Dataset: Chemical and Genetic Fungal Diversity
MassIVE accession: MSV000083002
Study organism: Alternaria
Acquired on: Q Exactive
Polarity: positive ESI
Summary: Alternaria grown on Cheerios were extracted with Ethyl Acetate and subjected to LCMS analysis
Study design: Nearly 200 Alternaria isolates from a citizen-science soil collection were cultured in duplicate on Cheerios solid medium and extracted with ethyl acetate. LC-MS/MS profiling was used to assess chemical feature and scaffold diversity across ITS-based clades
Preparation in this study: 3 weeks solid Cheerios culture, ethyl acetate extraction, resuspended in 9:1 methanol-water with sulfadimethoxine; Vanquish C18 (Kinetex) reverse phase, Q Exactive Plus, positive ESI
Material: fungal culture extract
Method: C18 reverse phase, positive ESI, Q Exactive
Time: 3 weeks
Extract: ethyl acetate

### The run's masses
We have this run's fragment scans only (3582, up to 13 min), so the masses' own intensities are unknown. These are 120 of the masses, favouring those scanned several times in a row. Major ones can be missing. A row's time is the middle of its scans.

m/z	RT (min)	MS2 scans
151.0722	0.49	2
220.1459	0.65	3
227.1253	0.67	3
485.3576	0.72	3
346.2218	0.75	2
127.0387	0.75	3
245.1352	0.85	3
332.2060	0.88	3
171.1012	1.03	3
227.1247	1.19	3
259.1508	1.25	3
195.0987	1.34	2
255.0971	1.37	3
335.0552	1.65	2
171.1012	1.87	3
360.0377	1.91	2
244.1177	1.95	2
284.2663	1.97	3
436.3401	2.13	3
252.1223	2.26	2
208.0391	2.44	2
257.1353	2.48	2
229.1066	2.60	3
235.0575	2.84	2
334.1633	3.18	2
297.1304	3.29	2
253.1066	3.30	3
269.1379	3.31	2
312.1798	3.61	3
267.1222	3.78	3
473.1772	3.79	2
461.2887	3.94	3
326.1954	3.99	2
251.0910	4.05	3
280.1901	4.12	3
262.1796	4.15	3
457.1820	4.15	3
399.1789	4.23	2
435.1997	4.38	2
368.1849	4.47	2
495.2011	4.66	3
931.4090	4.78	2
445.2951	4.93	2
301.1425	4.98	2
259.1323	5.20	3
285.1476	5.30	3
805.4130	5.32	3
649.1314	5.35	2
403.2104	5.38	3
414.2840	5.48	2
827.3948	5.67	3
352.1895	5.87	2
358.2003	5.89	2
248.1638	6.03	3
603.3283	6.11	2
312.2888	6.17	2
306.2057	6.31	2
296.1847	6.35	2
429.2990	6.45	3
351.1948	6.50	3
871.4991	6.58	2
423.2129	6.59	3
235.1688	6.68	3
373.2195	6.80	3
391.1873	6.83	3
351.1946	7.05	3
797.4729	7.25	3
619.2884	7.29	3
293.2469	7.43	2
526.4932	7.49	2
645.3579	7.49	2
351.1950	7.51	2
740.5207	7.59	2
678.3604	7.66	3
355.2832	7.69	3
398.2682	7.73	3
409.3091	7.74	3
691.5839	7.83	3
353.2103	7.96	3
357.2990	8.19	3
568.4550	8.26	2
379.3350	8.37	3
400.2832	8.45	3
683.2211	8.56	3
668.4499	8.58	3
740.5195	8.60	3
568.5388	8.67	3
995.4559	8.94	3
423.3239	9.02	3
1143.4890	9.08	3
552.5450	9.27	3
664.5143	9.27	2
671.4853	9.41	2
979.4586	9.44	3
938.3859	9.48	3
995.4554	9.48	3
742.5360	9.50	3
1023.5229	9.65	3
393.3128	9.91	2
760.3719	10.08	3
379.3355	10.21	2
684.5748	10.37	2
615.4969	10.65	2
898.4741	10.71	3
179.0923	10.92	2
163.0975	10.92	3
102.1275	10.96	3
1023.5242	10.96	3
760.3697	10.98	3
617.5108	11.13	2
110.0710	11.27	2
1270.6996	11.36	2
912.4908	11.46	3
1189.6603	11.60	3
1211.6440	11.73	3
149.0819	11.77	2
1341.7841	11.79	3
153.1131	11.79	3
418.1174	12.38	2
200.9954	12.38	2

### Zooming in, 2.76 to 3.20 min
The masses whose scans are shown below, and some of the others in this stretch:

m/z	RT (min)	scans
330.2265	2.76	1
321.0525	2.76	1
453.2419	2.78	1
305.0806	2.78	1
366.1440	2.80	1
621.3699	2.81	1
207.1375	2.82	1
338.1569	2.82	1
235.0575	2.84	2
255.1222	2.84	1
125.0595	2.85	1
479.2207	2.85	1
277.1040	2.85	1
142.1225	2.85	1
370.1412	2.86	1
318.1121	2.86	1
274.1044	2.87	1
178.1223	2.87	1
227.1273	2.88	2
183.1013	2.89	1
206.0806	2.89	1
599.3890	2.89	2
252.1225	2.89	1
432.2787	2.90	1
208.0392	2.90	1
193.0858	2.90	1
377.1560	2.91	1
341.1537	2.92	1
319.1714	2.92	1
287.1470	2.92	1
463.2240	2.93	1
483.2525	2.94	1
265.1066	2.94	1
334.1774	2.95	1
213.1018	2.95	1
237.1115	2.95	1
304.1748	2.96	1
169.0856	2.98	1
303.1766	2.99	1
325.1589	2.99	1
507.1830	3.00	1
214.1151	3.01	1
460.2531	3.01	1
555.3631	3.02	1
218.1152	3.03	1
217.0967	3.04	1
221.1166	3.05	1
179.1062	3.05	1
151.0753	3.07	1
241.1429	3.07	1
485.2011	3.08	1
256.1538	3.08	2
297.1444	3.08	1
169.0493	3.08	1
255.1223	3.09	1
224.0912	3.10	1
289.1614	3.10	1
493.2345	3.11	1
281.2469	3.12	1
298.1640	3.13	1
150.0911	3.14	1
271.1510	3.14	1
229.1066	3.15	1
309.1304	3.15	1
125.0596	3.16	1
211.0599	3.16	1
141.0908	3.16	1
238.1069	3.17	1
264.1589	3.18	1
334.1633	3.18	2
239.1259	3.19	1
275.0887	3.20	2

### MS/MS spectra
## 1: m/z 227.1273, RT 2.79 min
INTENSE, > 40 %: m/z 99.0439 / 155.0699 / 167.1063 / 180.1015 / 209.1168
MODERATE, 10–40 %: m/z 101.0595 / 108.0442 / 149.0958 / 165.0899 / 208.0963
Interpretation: Ion C12H19O4+, likely [M+H]+ of C12H18O4; structure open. Estimated probability 0.99.
Peaks:
99.0439 C5H7O2+
101.0595 C5H9O2+
149.0958 C10H13O+ (C2H6O3 lost)
155.0699 C8H11O3+ (C4H8O lost)
165.0899 C10H13O2+ (C2H6O2 lost)
167.1063 C10H15O2+ (C2H4O2 lost)
209.1168 C12H17O3+ (H2O lost)

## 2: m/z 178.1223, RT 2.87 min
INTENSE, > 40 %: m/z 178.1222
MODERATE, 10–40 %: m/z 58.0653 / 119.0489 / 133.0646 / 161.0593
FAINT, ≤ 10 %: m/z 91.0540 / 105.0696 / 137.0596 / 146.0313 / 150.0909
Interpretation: Composition C11H16NO+; not identified further. Estimated probability 0.96.
Ranked candidates for C11H16NO [M]+:
(2-formylphenyl)methyl-trimethylazanium, C[N+](C)(C)Cc1ccccc1C=O: 0.25
trimethyl(phenacyl)azanium, C[N+](C)(C)CC(=O)c1ccccc1: 0.04
(3-formylphenyl)methyl-trimethylazanium, C[N+](C)(C)Cc1cccc(C=O)c1: 0.03
none of these: 0.68
Peaks:
58.0653 C3H8N+
91.0540 C7H7+ (C4H9NO lost)
105.0696 C8H9+ (C3H7NO lost)
119.0489 C8H7O+ (C3H9N lost)
133.0646 C9H9O+ (C2H7N lost)
150.0909 C9H12NO+ (C2H4 lost)
178.1222 C11H16NO+ precursor

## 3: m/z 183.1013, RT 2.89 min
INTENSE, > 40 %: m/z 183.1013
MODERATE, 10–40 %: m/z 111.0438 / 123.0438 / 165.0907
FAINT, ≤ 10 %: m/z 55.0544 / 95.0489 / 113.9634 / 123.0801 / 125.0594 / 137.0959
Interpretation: Composition C10H15O3+; not identified further. Estimated probability 1.00.
Peaks:
55.0544 C4H7+
95.0489 C6H7O+ (C4H8O2 lost)
111.0438 C6H7O2+ (C4H8O lost)
123.0438 C7H7O2+ (C3H8O lost)
123.0801 C8H11O+ (C2H4O2 lost)
125.0594 C7H9O2+ (C3H6O lost)
137.0959 C9H13O+ (CH2O2 lost)
165.0907 C10H13O2+ (H2O lost)
183.1013 C10H15O3+ precursor

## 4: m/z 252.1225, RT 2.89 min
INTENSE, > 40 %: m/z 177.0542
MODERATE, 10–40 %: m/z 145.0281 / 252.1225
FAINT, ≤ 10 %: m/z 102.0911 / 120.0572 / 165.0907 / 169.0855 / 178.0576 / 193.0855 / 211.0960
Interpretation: Composition C13H18NO4+; not identified further. Estimated probability 0.98.
Peaks:
169.0855 C9H13O3+ (C4H5NO lost)
177.0542 C10H9O3+ (C3H9NO lost)
211.0960 C11H15O4+ (C2H3N lost)
252.1225 C13H18NO4+ precursor

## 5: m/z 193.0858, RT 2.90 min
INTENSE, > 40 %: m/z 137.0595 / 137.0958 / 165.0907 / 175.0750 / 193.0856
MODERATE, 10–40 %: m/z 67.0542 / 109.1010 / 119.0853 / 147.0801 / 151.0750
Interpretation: Composition C11H13O3+; not identified further. Estimated probability 1.00.
Peaks:
67.0542 C5H7+
109.1010 C8H13+ (C3O3 lost)
119.0853 C9H11+ (C2H2O3 lost)
137.0595 C8H9O2+ (C3H4O lost)
137.0958 C9H13O+ (C2O2 lost)
147.0801 C10H11O+ (CH2O2 lost)
151.0750 C9H11O2+ (C2H2O lost)
165.0907 C10H13O2+ (CO lost)
175.0750 C11H11O2+ (H2O lost)
193.0856 C11H13O3+ precursor

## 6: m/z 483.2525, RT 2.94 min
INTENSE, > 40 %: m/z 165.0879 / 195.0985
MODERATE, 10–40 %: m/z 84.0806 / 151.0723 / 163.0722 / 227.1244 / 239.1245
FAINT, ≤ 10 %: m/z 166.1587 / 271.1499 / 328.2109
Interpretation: Small ions: 166.1587 C11H20N+, 84.0806 C5H10N+. Formula: undetermined. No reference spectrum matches.

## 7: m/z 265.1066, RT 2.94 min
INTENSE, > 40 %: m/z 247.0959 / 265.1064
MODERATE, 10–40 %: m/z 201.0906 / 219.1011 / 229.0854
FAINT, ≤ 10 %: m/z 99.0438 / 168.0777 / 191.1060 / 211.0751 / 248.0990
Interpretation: Ion C14H17O5+, likely [M+H]+ of C14H16O5; structure open. Estimated probability 0.86.
Ranked candidates for C14H16O5 [M+H]+:
CC(=CCc1cc(C(=O)O)ccc1O)CCC(=O)O (in silico): 0.11
none of these: 0.89
Peaks:
99.0438 C5H7O2+
191.1060 C12H15O2+ (C2H2O3 lost)
201.0906 C13H13O2+ (CH2O2 + H2O lost)
211.0751 C14H11O2+ (3 H2O lost)
219.1011 C13H15O3+ (CH2O2 lost)
229.0854 C14H13O3+ (2 H2O lost)
247.0959 C14H15O4+ (H2O lost)
265.1064 C14H17O5+ precursor

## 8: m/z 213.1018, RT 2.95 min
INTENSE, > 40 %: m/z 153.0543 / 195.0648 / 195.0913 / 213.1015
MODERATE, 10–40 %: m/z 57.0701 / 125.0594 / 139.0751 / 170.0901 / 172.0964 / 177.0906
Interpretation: Ion C13H13N2O+, likely [M+H]+ of C13H12N2O; structure open. Some main peaks are unassigned, so the spectrum may be mixed.

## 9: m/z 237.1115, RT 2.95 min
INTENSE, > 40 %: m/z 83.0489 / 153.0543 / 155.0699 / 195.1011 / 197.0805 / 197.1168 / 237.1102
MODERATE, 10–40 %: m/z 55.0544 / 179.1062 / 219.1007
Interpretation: Ion C13H17O4+, likely [M+H]+ of C13H16O4; structure open. Estimated probability 0.82.
Ranked candidates for C13H16O4 [M+H]+:
CC=C(C)C(=O)C(C)c1cc(O)c(C)c(=O)o1 (in silico): 0.19
CC1(C)CC(=O)C2=C(C1)OC1OC(=O)CC21C: 0.03
none of these: 0.78
Peaks:
55.0544 C4H7+
83.0489 C5H7O+
153.0543 C8H9O3+ (C5H8O lost)
155.0699 C8H11O3+ (C5H6O lost)
179.1062 C11H15O2+ (C2H2O2 lost)
195.1011 C11H15O3+ (C2H2O lost)
197.0805 C10H13O4+ (C3H4 lost)
219.1007 C13H15O3+ (H2O lost)
237.1102 C13H17O4+ precursor

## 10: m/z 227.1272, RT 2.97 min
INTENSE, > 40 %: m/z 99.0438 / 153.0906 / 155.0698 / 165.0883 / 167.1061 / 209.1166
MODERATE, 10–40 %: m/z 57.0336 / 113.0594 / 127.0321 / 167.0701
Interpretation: Ion C12H19O4+, likely [M+H]+ of C12H18O4; structure open. Estimated probability 0.96.
Peaks:
57.0336 C3H5O+
99.0438 C5H7O2+
113.0594 C6H9O2+
153.0906 C9H13O2+ (C3H6O2 lost)
155.0698 C8H11O3+ (C4H8O lost)
167.0701 C9H11O3+ (C3H8O lost)
167.1061 C10H15O2+ (C2H4O2 lost)
209.1166 C12H17O3+ (H2O lost)

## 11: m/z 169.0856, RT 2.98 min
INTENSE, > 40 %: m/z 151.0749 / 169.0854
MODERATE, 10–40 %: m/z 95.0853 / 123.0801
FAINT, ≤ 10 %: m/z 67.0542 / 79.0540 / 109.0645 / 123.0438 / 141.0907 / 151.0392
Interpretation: Composition C9H13O3+; not identified further. Estimated probability 1.00.
Peaks:
67.0542 C5H7+
79.0540 C6H7+ (C3H6O3 lost)
95.0853 C7H11+ (C2H2O3 lost)
109.0645 C7H9O+ (C2H4O2 lost)
123.0438 C7H7O2+ (C2H6O lost)
123.0801 C8H11O+ (CH2O2 lost)
141.0907 C8H13O2+ (CO lost)
151.0749 C9H11O2+ (H2O lost)
169.0854 C9H13O3+ precursor

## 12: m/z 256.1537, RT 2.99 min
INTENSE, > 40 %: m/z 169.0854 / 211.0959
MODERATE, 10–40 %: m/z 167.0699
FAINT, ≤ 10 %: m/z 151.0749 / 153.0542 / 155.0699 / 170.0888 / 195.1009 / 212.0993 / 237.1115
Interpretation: Ion C13H22NO4+, likely [M+NH4]+ of C13H18O4; structure open. Estimated probability 0.95.
Peaks:
153.0542 C8H9O3+
155.0699 C8H11O3+
167.0699 C9H11O3+ (C4H11NO lost)
169.0854 C9H13O3+ (C4H9NO lost)
211.0959 C11H15O4+ (C2H7N lost)

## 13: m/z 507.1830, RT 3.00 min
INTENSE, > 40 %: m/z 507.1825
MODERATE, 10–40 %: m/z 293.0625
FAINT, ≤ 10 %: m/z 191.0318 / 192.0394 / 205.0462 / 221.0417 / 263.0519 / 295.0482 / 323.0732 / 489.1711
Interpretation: Tentative composition C23H32NaO11+. Estimated probability 0.52.
Peaks:
191.0318 C8H8NaO4+
192.0394 C8H9NaO4+•
205.0462 C9H10NaO4+
221.0417 C9H10NaO5+
263.0519 C11H12NaO6+
293.0625 C12H14NaO7+
323.0732 C13H16NaO8+
489.1711 C23H30NaO10+ (H2O lost)
507.1825 C23H32NaO11+ precursor

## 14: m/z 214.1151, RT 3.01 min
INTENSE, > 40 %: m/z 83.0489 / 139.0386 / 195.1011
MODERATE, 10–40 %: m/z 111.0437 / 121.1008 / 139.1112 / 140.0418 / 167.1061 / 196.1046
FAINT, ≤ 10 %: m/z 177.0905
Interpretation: Ion C11H17O4+, likely [M+H]+ of C11H16O4; structure open. What was isolated is the M+1 isotope of that ion. Estimated probability 0.93.

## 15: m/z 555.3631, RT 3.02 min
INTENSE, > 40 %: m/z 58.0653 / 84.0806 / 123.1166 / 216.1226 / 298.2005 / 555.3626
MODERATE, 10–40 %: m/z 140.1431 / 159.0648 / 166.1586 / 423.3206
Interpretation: Ion C29H51N2O8+, likely [M+H]+ of C29H50N2O8; structure open. Estimated probability 0.90.
Peaks:
58.0653 C3H8N+
84.0806 C5H10N+
123.1166 C9H15+
140.1431 C9H18N+
159.0648 C7H11O4+
166.1586 C11H20N+
216.1226 C10H18NO4+
298.2005 C16H28NO4+
423.3206 C24H43N2O4+
555.3626 C29H51N2O8+ precursor

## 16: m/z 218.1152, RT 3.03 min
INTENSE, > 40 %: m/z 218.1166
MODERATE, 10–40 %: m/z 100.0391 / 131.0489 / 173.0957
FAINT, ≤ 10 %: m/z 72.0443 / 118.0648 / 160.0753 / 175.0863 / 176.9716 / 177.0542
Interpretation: Small ions: 100.0391 C4H6NO2+, 72.0443 C3H6NO+. Formula: undetermined. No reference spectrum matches.

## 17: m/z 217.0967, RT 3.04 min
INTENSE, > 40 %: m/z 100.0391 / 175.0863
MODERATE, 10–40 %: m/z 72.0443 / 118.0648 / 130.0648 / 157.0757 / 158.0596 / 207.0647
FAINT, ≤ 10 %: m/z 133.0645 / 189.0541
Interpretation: [M+H]+ of C12H12N2O2; best candidate, uncertain: N-Acetyl-beta-oxotryptamine, CC(=O)NCC(=O)c1c[nH]c2ccccc12. Estimated probability 0.70. Likely class: Indoles and derivatives.
Ranked candidates for C12H12N2O2 [M+H]+:
N-Acetyl-beta-oxotryptamine, CC(=O)NCC(=O)c1c[nH]c2ccccc12: 0.70
N-[(1S)-1-(1H-indol-3-yl)-2-oxoethyl]acetamide, CC(=O)NC(C=O)c1c[nH]c2ccccc12: 0.04
none of these: 0.26
Peaks:
72.0443 C3H6NO+
100.0391 C4H6NO2+
118.0648 C8H8N+ (C4H5NO2 lost)
130.0648 C9H8N+ (C3H5NO2 lost)
133.0645 C9H9O+ (C3H4N2O lost)
157.0757 C10H9N2+ (C2H4O2 lost)
158.0596 C10H8NO+ (C2H5NO lost)
175.0863 C10H11N2O+ (C2H2O lost)

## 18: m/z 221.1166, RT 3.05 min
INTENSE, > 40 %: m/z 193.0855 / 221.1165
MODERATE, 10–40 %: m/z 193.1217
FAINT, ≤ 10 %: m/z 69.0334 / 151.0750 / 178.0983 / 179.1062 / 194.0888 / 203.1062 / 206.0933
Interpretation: Composition C13H17O3+; not identified further. Estimated probability 1.00.
Peaks:
69.0334 C4H5O+
151.0750 C9H11O2+ (C4H6O lost)
179.1062 C11H15O2+ (C2H2O lost)
193.0855 C11H13O3+ (C2H4 lost)
193.1217 C12H17O2+ (CO lost)
203.1062 C13H15O2+ (H2O lost)
221.1165 C13H17O3+ precursor

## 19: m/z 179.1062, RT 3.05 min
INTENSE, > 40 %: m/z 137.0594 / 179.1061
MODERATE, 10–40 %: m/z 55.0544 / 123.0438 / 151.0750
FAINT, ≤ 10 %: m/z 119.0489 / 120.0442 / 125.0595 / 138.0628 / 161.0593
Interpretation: Composition C11H15O2+; not identified further. Estimated probability 1.00.
Peaks:
55.0544 C4H7+
119.0489 C8H7O+ (C3H8O lost)
123.0438 C7H7O2+ (C4H8 lost)
125.0595 C7H9O2+ (C4H6 lost)
137.0594 C8H9O2+ (C3H6 lost)
151.0750 C9H11O2+ (C2H4 lost)
179.1061 C11H15O2+ precursor

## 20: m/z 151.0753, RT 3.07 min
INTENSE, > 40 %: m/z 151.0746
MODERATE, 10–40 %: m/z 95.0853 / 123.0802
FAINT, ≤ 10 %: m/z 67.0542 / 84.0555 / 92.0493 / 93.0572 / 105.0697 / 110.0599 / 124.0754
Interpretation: Composition C9H11O2+; not identified further. Estimated probability 1.00.
Peaks:
67.0542 C5H7+ (C4H4O2 lost)
95.0853 C7H11+ (C2O2 lost)
105.0697 C8H9+ (CH2O2 lost)
123.0802 C8H11O+ (CO lost)
151.0746 C9H11O2+ precursor

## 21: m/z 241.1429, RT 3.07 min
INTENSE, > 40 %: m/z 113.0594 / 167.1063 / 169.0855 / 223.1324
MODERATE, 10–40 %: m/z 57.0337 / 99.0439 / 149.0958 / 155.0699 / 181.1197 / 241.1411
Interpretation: Ion C13H21O4+, likely [M+H]+ of C13H20O4; structure open. Estimated probability 0.97.
Peaks:
57.0337 C3H5O+
99.0439 C5H7O2+
113.0594 C6H9O2+
149.0958 C10H13O+ (C3H8O3 lost)
155.0699 C8H11O3+ (C5H10O lost)
167.1063 C10H15O2+ (C3H6O2 lost)
169.0855 C9H13O3+ (C4H8O lost)
223.1324 C13H19O3+ (H2O lost)
241.1411 C13H21O4+ precursor

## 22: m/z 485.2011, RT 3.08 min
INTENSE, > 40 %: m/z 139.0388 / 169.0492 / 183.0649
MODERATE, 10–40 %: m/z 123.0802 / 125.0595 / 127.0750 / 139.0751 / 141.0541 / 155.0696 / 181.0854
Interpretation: Tentative composition C23H33O11+. Estimated probability 0.55.
Peaks:
123.0802 C8H11O+
125.0595 C7H9O2+
127.0750 C7H11O2+
139.0388 C7H7O3+
139.0751 C8H11O2+
141.0541 C7H9O3+
155.0696 C8H11O3+
169.0492 C8H9O4+
181.0854 C10H13O3+
183.0649 C9H11O4+

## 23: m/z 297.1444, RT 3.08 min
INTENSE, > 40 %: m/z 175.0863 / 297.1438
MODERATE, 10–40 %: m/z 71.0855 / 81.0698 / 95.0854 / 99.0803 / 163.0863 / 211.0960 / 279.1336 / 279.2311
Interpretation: Ion C14H21N2O5+, likely [M+H]+ of C14H20N2O5; structure open. This scan alone may not settle the call. Estimated probability 0.74.
Peaks:
71.0855 C5H11+
81.0698 C6H9+
95.0854 C7H11+
99.0803 C6H11O+
163.0863 C9H11N2O+
175.0863 C10H11N2O+
211.0960 C11H15O4+ (C3H6N2O lost)
279.1336 C14H19N2O4+ (H2O lost)
297.1438 C14H21N2O5+ precursor

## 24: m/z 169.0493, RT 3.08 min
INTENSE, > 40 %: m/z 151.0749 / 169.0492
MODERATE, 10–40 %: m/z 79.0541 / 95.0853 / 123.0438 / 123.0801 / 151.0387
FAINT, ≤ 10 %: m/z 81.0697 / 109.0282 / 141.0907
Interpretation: Composition C8H9O4+; not identified further. Estimated probability 1.00.
Peaks:
79.0541 C6H7+ (C2H2O4 lost)
81.0697 C6H9+ (C2O4 lost)
109.0282 C6H5O2+ (C2H4O2 lost)
123.0438 C7H7O2+ (CH2O2 lost)
151.0387 C8H7O3+ (H2O lost)
169.0492 C8H9O4+ precursor

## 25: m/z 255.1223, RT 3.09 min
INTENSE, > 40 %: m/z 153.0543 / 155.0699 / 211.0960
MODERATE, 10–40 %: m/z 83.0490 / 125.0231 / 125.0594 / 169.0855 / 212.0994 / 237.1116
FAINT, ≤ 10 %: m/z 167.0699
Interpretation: Ion C13H19O5+, likely [M+H]+ of C13H18O5; structure open. Estimated probability 1.00. Likely class: Pyrans.
Ranked candidates for C13H18O5 [M+H]+:
Cc1c(O)cc(C(C)C(=O)C(C)C(C)O)oc1=O (in silico): 0.12
none of these: 0.88
Peaks:
83.0490 C5H7O+
125.0231 C6H5O3+
125.0594 C7H9O2+
153.0543 C8H9O3+
155.0699 C8H11O3+
167.0699 C9H11O3+ (C4H8O2 lost)
169.0855 C9H13O3+ (C4H6O2 lost)
211.0960 C11H15O4+ (C2H4O lost)
237.1116 C13H17O4+ (H2O lost)

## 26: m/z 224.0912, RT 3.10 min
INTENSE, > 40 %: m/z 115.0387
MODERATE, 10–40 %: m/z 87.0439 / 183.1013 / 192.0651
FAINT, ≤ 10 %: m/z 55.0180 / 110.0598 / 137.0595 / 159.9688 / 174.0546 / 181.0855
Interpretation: [M+H]+ of C11H13NO4, probably methyl 4-(2-hydroxyanilino)-4-oxobutanoate, COC(=O)CCC(=O)Nc1ccccc1O. Estimated probability 0.75. Likely class: Benzene and substituted derivatives.
Ranked candidates for C11H13NO4 [M+H]+:
methyl 4-(2-hydroxyanilino)-4-oxobutanoate, COC(=O)CCC(=O)Nc1ccccc1O: 0.75
none of these: 0.25
Peaks:
87.0439 C4H7O2+ from *CCC(=O)OC
110.0598 C6H8NO+ from *Nc1ccccc1O
115.0387 C5H7O3+ from *C(=O)CCC(=O)OC
174.0546 C10H8NO2+
192.0651 C10H10NO3+ (CH4O lost)

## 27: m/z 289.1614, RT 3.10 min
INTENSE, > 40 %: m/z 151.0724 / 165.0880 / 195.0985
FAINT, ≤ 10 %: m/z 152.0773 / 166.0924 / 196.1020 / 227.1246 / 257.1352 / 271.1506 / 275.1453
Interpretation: Composition C10H21N6O4+; not identified further. Estimated probability 0.95. Likely class: Organooxygen compounds.
Peaks:
195.0985 C7H11N6O+
227.1246 C8H15N6O2+ (C2H6O2 lost)

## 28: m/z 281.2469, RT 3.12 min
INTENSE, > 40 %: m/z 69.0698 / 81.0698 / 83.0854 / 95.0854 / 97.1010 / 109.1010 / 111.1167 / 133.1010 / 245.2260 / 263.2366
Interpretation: Composition C18H33O2+; not identified further. Estimated probability 1.00. Likely class: Fatty Acyls.
Peaks:
69.0698 C5H9+
81.0698 C6H9+
83.0854 C6H11+
95.0854 C7H11+
97.1010 C7H13+
109.1010 C8H13+
111.1167 C8H15+
133.1010 C10H13+
245.2260 C18H29+ (2 H2O lost)
263.2366 C18H31O+ (H2O lost)

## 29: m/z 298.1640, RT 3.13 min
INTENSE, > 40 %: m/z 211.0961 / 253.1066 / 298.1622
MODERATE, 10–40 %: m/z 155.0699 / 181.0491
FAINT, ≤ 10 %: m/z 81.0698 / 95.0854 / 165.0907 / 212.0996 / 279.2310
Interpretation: Tentative composition C15H24NO5+. Estimated probability 0.82.
Peaks:
81.0698 C6H9+
95.0854 C7H11+
155.0699 C8H11O3+
165.0907 C10H13O2+
181.0491 C9H9O4+
211.0961 C11H15O4+ (C4H9NO lost)
253.1066 C13H17O5+ (C2H7N lost)
298.1622 C15H24NO5+ precursor

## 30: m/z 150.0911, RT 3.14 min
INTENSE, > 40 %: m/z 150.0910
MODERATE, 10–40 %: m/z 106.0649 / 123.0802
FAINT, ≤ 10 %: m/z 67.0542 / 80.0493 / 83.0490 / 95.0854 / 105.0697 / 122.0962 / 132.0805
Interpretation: Composition C9H12NO+; not identified further. Estimated probability 0.99.
Peaks:
67.0542 C5H7+ (C4H5NO lost)
80.0493 C5H6N+ (C4H6O lost)
83.0490 C5H7O+ (C4H5N lost)
95.0854 C7H11+ (C2HNO lost)
105.0697 C8H9+ (CH3NO lost)
106.0649 C7H8N+ (C2H4O lost)
122.0962 C8H12N+ (CO lost)
123.0802 C8H11O+ (HCN lost)
132.0805 C9H10N+ (H2O lost)
150.0910 C9H12NO+ precursor

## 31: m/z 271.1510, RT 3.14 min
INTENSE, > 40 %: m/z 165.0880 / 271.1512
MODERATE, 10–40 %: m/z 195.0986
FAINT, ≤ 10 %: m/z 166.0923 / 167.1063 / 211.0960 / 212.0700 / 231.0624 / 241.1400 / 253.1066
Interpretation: Composition C10H19N6O3+; not identified further. Another ion of the same compound would help confirm this. Estimated probability 0.92.
Peaks:
165.0880 C6H9N6+
195.0986 C7H11N6O+ (C3H8O2 lost)
271.1512 C10H19N6O3+ precursor

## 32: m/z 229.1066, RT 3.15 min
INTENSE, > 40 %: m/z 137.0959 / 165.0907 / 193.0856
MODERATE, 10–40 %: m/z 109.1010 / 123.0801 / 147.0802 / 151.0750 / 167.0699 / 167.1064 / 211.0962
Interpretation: Ion C11H17O5+, likely [M+H]+ of C11H16O5; structure open. Estimated probability 0.98.
Peaks:
109.1010 C8H13+
123.0801 C8H11O+
137.0959 C9H13O+ (C2H4O4 lost)
147.0802 C10H11O+
151.0750 C9H11O2+ (C2H6O3 lost)
165.0907 C10H13O2+ (CH2O2 + H2O lost)
167.0699 C9H11O3+ (C2H6O2 lost)
167.1064 C10H15O2+ (CH2O3 lost)
193.0856 C11H13O3+ (2 H2O lost)
211.0962 C11H15O4+ (H2O lost)

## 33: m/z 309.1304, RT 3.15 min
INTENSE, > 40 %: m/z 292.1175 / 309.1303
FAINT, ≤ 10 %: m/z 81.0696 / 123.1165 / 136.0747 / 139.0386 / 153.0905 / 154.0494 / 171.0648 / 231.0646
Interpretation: Tentative composition C14H22NaO6+. This scan alone may not settle the call.

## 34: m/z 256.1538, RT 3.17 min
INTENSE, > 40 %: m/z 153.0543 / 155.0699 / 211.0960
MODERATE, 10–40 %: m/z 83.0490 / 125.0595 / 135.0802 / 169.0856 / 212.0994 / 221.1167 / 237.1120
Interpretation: Tentative composition C13H22NO4+. Estimated probability 0.83.
Peaks:
83.0490 C5H7O+
125.0595 C7H9O2+
135.0802 C9H11O+
153.0543 C8H9O3+
155.0699 C8H11O3+
169.0856 C9H13O3+ (C4H9NO lost)
211.0960 C11H15O4+ (C2H7N lost)
221.1167 C13H17O3+ (H2O + NH3 lost)

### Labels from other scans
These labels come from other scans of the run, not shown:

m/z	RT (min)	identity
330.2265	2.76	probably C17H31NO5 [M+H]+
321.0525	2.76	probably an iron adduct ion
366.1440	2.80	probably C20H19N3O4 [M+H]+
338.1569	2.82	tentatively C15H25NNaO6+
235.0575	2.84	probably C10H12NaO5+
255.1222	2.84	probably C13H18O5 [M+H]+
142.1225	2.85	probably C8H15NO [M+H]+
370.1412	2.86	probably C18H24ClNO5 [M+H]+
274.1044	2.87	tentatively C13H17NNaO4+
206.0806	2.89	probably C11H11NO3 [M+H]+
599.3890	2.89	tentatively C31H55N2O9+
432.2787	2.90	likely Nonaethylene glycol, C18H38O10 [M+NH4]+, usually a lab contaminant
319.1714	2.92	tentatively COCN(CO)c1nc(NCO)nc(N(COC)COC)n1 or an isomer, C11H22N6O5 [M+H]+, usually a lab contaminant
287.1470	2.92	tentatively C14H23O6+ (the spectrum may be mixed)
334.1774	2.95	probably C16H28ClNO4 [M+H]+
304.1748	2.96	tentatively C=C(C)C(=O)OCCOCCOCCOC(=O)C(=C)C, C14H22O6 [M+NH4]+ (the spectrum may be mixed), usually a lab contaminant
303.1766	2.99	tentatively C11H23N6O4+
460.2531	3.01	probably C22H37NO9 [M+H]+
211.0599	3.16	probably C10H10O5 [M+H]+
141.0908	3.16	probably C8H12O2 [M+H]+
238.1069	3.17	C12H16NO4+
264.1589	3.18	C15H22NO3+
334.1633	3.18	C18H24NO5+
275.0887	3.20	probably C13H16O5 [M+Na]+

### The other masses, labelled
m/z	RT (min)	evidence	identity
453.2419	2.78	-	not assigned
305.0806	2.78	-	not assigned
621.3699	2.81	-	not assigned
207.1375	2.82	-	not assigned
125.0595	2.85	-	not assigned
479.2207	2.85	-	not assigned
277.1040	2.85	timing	probably [M+Na]+ of the molecule that gives 255.1222 (C13H18O5)
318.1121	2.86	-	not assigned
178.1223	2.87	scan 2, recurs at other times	C11H16NO+ (perhaps background, or a peak's tail)
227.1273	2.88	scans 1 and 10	probably C12H18O4 [M+H]+
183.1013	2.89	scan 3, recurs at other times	C10H15O3+ (perhaps background, or a peak's tail)
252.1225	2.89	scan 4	C13H18NO4+
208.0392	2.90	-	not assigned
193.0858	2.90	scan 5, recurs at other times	C11H13O3+ (perhaps background, or a peak's tail)
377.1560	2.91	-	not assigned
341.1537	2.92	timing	probably [M+Na]+ of the molecule that gives 319.1714 (tentatively COCN(CO)c1nc(NCO)nc(N(COC)COC)n1 or an isomer), usually a lab contaminant
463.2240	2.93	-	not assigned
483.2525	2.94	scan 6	not assigned
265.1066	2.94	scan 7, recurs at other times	probably C14H16O5 [M+H]+ (perhaps background, or a peak's tail)
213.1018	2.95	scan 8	probably C13H12N2O [M+H]+ (the spectrum may be mixed)
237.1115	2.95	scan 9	probably C13H16O4 [M+H]+
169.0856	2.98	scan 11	C9H13O3+
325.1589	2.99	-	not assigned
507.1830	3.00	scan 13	tentatively C23H32NaO11+
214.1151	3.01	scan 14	perhaps an isotope peak of C11H17O4+
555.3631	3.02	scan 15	probably C29H50N2O8 [M+H]+
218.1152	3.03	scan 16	not assigned
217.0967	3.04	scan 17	tentatively N-Acetyl-beta-oxotryptamine, C12H12N2O2 [M+H]+
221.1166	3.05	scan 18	C13H17O3+
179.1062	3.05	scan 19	C11H15O2+
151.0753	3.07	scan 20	C9H11O2+
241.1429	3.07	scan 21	probably C13H20O4 [M+H]+
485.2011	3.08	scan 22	tentatively C23H33O11+
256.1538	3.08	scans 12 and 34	probably C13H18O4 [M+NH4]+
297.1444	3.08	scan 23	probably C14H20N2O5 [M+H]+
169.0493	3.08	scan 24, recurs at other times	C8H9O4+ (perhaps background, or a peak's tail)
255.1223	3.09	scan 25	probably C13H18O5 [M+H]+
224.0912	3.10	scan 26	likely methyl 4-(2-hydroxyanilino)-4-oxobutanoate, C11H13NO4 [M+H]+
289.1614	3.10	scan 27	C10H21N6O4+
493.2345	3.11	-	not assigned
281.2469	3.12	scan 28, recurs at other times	C18H33O2+ (perhaps background, or a peak's tail)
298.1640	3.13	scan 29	tentatively C15H24NO5+
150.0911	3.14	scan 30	C9H12NO+
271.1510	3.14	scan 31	probably C10H19N6O3+
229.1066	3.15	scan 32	probably C11H16O5 [M+H]+
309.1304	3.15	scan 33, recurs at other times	tentatively C14H22NaO6+ (perhaps background, or a peak's tail)
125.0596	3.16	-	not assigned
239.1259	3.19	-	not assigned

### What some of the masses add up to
- At 2.84 min, 2 masses probably come from one molecule, C13H18O5: 255.1222 [M+H]+ and 277.1040 [M+Na]+.
- At 2.92 min, 2 masses probably come from one molecule, tentatively COCN(CO)c1nc(NCO)nc(N(COC)COC)n1 or an isomer (C11H22N6O5), usually a lab contaminant: 319.1714 [M+H]+ and 341.1537 [M+Na]+.